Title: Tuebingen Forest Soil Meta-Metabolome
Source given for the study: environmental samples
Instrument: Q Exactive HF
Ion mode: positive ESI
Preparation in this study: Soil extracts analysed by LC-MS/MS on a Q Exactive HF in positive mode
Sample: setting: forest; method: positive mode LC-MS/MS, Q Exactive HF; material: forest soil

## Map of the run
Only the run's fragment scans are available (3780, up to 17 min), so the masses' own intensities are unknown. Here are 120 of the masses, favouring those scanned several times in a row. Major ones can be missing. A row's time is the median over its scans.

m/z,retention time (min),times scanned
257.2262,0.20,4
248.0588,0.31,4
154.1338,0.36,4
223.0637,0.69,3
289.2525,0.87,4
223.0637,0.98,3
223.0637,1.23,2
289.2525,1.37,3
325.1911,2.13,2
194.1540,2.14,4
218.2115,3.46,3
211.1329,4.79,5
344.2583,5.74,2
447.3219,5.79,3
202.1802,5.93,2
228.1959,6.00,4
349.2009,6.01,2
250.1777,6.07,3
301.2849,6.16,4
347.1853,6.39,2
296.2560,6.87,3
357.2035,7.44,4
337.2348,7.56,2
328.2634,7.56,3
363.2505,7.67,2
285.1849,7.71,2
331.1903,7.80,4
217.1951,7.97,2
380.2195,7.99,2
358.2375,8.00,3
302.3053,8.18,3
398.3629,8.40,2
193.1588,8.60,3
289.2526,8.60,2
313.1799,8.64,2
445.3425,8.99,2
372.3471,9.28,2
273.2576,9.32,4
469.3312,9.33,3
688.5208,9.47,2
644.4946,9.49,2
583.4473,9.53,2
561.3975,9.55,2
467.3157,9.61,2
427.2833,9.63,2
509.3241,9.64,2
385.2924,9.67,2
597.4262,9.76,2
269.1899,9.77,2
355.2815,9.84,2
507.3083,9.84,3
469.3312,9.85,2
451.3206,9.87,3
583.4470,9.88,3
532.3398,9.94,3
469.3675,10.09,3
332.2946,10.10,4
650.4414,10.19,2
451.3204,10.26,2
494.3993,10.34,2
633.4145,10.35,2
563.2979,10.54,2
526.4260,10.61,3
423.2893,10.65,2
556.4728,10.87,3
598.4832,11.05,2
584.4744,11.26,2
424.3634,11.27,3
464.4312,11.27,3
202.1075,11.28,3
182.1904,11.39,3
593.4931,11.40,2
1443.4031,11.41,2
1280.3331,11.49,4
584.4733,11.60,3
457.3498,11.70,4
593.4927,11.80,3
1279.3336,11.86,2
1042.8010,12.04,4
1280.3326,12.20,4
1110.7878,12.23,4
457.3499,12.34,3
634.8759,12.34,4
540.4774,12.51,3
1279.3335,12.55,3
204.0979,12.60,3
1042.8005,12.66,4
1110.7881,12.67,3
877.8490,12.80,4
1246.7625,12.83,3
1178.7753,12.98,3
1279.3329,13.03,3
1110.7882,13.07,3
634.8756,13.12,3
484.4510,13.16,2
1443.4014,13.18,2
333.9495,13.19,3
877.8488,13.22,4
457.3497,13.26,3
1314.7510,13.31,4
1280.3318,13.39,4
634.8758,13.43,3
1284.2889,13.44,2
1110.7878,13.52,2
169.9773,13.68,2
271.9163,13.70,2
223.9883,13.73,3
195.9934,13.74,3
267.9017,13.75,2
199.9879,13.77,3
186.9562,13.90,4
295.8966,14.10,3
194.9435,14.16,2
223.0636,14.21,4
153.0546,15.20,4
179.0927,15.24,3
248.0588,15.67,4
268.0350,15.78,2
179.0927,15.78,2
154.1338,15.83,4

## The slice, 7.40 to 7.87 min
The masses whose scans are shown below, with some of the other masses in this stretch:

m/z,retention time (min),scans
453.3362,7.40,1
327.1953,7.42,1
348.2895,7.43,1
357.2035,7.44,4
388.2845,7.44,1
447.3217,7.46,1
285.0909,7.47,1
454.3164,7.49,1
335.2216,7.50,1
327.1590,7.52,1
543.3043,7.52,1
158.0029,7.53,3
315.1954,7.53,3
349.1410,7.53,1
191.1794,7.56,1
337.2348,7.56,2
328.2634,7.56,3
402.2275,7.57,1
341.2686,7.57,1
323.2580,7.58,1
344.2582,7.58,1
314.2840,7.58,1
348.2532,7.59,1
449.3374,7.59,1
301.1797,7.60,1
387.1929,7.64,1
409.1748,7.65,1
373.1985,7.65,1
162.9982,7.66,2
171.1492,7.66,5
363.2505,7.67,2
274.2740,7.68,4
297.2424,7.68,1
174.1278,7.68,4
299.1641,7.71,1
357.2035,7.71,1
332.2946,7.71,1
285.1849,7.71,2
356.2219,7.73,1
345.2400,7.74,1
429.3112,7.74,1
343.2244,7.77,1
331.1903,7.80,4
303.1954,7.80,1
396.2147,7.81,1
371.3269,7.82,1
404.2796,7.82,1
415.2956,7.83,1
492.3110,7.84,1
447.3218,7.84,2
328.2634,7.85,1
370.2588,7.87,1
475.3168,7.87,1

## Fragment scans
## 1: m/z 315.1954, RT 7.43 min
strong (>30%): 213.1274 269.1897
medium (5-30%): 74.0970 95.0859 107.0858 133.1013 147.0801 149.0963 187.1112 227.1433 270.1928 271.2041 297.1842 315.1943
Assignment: Peaks explained: 269.1897 C19H25O+, 213.1274 C15H17O+, 187.1112 C13H15O+, 149.0963 C10H13O+. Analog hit: 7-hydroxy-1,4a-dimethyl-9-oxo-7-propan-2-yl-2,3,4,4b,5,6,10,10a-octahydrophenanthrene-1-carboxylic acid | CC(C)C1(O)C=C2C(=O)CC3C(C)(C(=O)O)CCCC3(C)C2CC1 | [M+H-H2O]+ | delta -2.0157 | -H2. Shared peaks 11, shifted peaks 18. That gives C20H27O3+. The link is tentative.

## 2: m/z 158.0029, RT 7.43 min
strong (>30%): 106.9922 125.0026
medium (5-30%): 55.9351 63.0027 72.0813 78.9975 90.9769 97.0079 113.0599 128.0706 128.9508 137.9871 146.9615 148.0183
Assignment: No confident formula. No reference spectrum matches.

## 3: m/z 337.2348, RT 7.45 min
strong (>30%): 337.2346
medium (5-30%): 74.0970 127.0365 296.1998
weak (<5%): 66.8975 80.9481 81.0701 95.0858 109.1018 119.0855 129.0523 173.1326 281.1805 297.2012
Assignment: Ion C18H34NaO4+, likely [M+Na]+ of C18H34O4; structure open. This ion alone may not settle the call. Estimated probability 0.87.

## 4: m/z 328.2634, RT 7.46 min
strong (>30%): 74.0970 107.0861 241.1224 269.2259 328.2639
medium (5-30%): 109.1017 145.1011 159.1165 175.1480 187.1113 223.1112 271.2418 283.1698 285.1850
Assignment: Fragment formulas: 269.2259 C20H29+, 107.0861 C8H11+, 74.0970 C4H12N+. Ion formula probably C22H34NO+. Estimated probability 0.59.
Chance of each structure for C22H33NO [M+H]+: CCNC(=O)C=C(C)C=CC=C(C)C=CC1=C(C)CCCC1(C)C, p=0.06; CC(=O)NCC=C(C)C=CC=C(C)C=CC1=C(C)CCCC1(C)C, p=0.06; CC(C=CC=C(C)C=CC1=C(C)C(O)CCC1(C)C)=CC=CCN, p=0.05; CCON=CC=C(C)C=CC=C(C)C=CC1=C(C)CCCC1(C)C, p=0.03; CC(C=CC1=C(C)CCCC1(C)C)=CC=CC(C)=CC=NCCO, p=0.03; other, p=0.77

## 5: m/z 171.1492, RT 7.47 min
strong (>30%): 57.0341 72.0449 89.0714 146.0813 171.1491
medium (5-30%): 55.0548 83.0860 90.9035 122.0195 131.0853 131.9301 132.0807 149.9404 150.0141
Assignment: Ion C9H19N2O+, likely [M+H]+ of C9H18N2O; structure open. Estimated probability 0.71.

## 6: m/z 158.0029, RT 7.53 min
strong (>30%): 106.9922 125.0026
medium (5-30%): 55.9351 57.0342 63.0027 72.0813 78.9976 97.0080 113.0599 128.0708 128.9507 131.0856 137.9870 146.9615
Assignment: No confident formula. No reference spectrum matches.

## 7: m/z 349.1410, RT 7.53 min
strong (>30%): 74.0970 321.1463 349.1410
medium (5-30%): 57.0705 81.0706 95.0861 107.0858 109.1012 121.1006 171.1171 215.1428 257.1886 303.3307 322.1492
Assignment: Mass differences fit CO to 321.1463. Ion formula C20H22NaO4+; adduct and structure open. This ion alone may not settle the call. Estimated probability 0.97.

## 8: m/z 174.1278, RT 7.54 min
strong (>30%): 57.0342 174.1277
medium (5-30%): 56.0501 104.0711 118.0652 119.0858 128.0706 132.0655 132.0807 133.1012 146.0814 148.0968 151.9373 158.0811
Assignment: Mass differences fit C3H6 to 132.0807, C4H8 to 118.0652. Assigned product ions: 132.0807 C9H10N+, 119.0858 C9H11+, 56.0501 C3H6N+. Ion formula probably C12H16N+.

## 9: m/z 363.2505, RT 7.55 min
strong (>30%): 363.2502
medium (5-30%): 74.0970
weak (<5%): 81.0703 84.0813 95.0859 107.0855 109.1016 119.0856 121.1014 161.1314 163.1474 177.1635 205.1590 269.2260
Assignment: Low-mass fragments fit 119.0856 C9H11+, 109.1016 C8H13+, 107.0855 C8H11+, 95.0859 C7H11+, 81.0703 C6H9+. No confident formula. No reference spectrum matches.

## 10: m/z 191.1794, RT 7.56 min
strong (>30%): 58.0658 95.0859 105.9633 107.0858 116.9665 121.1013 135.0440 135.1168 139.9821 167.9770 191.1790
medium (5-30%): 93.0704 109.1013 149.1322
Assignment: Mass differences fit C3H6 to 149.1322, C4H8 to 135.1168. Fragments: 149.1322 C11H17+, 135.1168 C10H15+, 109.1013 C8H13+, 107.0858 C8H11+, 95.0859 C7H11+, 93.0704 C7H9+. Ion formula probably C14H23+. Much of the strong signal is not assigned to this ion.

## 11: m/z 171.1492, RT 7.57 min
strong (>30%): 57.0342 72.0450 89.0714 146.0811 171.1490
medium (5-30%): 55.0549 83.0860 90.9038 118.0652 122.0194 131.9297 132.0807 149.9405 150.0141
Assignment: Peaks explained: 89.0714 C3H9N2O+, 83.0860 C6H11+, 72.0450 C3H6NO+, 57.0342 C3H5O+. Ion C9H19N2O+, likely [M+H]+ of C9H18N2O; structure open. Estimated probability 0.71.

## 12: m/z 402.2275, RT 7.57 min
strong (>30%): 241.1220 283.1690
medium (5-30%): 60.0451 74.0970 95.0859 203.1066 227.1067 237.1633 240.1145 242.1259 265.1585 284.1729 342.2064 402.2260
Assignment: Mass differences fit C2H4O2 to 342.2064. Ion C23H32NO5+, likely [M+H]+ of C23H31NO5; structure open. Estimated probability 0.77.

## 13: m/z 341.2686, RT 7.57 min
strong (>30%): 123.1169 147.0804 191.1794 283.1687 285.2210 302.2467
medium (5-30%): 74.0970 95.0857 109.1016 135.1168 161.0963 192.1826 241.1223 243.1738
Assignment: Assigned ions: 191.1794 C14H23+, 161.0963 C11H13O+, 147.0804 C10H11O+, 123.1169 C9H15+, 109.1016 C8H13+, 95.0857 C7H11+. Ion formula C20H37O4+; adduct and structure open. Estimated probability 0.90.

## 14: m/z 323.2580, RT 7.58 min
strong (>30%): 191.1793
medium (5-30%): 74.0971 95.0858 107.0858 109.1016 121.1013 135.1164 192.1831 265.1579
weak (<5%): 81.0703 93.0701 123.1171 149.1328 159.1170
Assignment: Ion C20H35O3+, likely [M+H]+ of C20H34O3; structure open. Estimated probability 0.94.

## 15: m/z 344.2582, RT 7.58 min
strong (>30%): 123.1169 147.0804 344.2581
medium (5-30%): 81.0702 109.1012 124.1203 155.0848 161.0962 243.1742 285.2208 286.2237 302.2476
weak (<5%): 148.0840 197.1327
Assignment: Mass differences fit C2H2O to 302.2476. Ion C22H34NO2+, likely [M+H]+ of C22H33NO2; structure open. Estimated probability 0.74.

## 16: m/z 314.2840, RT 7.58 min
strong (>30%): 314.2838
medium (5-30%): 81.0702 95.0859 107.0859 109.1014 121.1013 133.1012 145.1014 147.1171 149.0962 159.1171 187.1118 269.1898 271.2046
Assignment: Ion formula probably C22H36N+. This ion alone may not settle the call. Estimated probability 0.85.

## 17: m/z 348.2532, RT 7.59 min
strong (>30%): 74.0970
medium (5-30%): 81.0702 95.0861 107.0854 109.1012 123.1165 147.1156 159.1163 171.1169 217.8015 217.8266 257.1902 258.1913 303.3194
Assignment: Ion formula C21H34NO3+; adduct and structure open. Estimated probability 1.00.

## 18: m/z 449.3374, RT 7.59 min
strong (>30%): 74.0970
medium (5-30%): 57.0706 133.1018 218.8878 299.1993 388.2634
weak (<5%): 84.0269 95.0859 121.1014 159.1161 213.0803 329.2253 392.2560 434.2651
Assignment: Ion formula C26H45N2O4+; adduct and structure open. This ion alone may not settle the call. Estimated probability 0.94.

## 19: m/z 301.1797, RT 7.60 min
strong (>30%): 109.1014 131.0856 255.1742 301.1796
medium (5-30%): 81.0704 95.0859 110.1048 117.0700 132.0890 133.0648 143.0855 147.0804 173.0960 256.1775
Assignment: Ion formula C19H25O3+; adduct and structure open. Estimated probability 1.00.

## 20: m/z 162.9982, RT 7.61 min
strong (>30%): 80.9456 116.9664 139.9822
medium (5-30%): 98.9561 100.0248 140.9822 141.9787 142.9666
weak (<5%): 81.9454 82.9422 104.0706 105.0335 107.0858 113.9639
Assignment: Likely inorganic or metal-containing ion. Estimated probability 0.80.

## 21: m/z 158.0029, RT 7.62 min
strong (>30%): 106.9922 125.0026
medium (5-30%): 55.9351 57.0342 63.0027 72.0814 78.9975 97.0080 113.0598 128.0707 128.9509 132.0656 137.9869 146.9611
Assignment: No confident formula. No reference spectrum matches.

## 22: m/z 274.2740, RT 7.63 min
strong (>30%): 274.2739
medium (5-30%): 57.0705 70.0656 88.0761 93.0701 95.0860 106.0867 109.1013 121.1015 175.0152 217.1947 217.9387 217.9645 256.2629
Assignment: Ion formula C16H36NO2+; adduct and structure open. Estimated probability 1.00.

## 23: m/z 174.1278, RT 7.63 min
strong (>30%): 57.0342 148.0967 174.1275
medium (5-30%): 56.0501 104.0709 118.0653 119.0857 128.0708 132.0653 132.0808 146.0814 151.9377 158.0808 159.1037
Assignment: Mass differences fit C3H6 to 132.0808, C4H8 to 118.0653. Ion formula probably C12H16N+.

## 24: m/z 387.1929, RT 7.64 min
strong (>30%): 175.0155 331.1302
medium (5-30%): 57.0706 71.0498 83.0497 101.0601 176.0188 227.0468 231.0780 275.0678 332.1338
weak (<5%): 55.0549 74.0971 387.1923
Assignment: Mass differences fit C4H8 to 331.1302. Ion formula probably C21H27N2O5+. Estimated probability 0.75.

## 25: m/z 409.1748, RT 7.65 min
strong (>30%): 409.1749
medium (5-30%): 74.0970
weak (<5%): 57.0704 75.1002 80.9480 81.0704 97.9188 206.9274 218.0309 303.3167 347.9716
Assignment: Ion formula probably C21H26N2NaO5+. This ion alone may not settle the call. Estimated probability 0.67.

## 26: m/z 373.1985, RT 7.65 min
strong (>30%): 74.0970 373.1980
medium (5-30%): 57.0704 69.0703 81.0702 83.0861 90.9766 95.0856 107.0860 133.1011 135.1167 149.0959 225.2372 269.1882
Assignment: Ion formula C20H30NaO5+; adduct and structure open. A better scan would help confirm this.

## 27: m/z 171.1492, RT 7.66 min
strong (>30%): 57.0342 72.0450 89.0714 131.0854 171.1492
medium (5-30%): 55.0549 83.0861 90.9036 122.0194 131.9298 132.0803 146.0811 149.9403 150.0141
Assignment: Ion C9H19N2O+, likely [M+H]+ of C9H18N2O; structure open. Estimated probability 0.72.

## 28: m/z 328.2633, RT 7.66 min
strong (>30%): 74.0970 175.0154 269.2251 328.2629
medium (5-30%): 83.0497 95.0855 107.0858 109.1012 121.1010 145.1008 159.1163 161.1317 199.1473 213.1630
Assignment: Ion formula C22H34NO+; adduct and structure open. This ion alone may not settle the call. Estimated probability 0.96.

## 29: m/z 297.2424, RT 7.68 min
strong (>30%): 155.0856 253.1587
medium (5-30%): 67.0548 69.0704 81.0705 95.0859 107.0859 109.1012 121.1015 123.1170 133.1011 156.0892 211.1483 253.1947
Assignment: Ion formula C18H33O3+; adduct and structure open.

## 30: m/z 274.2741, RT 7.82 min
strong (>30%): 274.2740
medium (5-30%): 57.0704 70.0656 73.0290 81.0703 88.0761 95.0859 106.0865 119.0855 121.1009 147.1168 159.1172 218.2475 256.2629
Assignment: Fragments: 256.2629 C16H34NO+, 73.0290 C3H5O2+, 57.0704 C4H9+. Ion formula C16H36NO2+; adduct and structure open. Estimated probability 1.00.

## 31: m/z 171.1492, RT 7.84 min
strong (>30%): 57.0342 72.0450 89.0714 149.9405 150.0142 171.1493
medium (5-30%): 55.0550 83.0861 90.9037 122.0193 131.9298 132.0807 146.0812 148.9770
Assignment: Assigned product ions: 89.0714 C3H9N2O+, 83.0861 C6H11+, 72.0450 C3H6NO+, 57.0342 C3H5O+, 55.0550 C4H7+. Ion C9H19N2O+, likely [M+H]+ of C9H18N2O; structure open. Estimated probability 0.95.

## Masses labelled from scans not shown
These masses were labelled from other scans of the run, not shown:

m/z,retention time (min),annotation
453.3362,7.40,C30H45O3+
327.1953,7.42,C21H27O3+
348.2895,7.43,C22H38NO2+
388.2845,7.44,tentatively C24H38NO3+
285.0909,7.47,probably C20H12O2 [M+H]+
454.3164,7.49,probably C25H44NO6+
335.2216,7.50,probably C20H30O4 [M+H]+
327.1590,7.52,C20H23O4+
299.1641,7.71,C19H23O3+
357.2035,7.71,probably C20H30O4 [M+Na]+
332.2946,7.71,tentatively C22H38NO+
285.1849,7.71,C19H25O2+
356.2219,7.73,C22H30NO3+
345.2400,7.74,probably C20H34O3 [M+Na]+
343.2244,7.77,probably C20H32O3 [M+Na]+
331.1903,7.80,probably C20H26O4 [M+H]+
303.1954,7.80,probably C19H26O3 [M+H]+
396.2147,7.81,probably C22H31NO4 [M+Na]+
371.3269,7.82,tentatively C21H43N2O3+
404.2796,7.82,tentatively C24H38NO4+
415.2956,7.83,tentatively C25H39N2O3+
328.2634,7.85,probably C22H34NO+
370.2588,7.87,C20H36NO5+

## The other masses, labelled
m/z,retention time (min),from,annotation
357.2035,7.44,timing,probably [M+Na]+ of the molecule that gives 335.2216 (C20H30O4)
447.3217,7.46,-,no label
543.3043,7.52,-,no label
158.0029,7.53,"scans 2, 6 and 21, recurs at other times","no label (perhaps background, or a peak's tail)"
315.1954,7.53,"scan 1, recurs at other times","C20H27O3+ (perhaps background, or a peak's tail)"
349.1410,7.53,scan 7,probably C20H22NaO4+
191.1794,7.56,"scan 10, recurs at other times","tentatively C14H23+ (the spectrum may be mixed) (perhaps background, or a peak's tail)"
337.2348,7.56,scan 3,probably C18H34O4 [M+Na]+
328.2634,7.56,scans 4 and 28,tentatively C22H34NO+
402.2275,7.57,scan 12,probably C23H31NO5 [M+H]+
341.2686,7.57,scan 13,C20H37O4+
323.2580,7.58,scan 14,probably C20H34O3 [M+H]+
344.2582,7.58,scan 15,probably C22H33NO2 [M+H]+
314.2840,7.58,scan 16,tentatively C22H36N+
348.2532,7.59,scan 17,C21H34NO3+
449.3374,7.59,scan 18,probably C26H45N2O4+
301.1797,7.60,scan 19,C19H25O3+
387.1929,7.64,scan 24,tentatively C21H27N2O5+
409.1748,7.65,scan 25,tentatively C21H26N2NaO5+
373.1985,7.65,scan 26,probably C20H30NaO5+
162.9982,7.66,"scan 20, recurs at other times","probably an inorganic or metal-containing ion (perhaps background, or a peak's tail)"
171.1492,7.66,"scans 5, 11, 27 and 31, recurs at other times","probably C9H18N2O [M+H]+ (perhaps background, or a peak's tail)"
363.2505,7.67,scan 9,no label
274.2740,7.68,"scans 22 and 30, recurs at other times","C16H36NO2+ (perhaps background, or a peak's tail)"
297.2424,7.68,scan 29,probably C18H33O3+
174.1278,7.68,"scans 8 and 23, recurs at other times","tentatively C12H16N+ (perhaps background, or a peak's tail)"
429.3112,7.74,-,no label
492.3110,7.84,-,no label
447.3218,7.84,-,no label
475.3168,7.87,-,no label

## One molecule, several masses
- At 7.50 min, 2 masses probably come from one molecule, C20H30O4: 335.2216 [M+H]+ and 357.2035 [M+Na]+.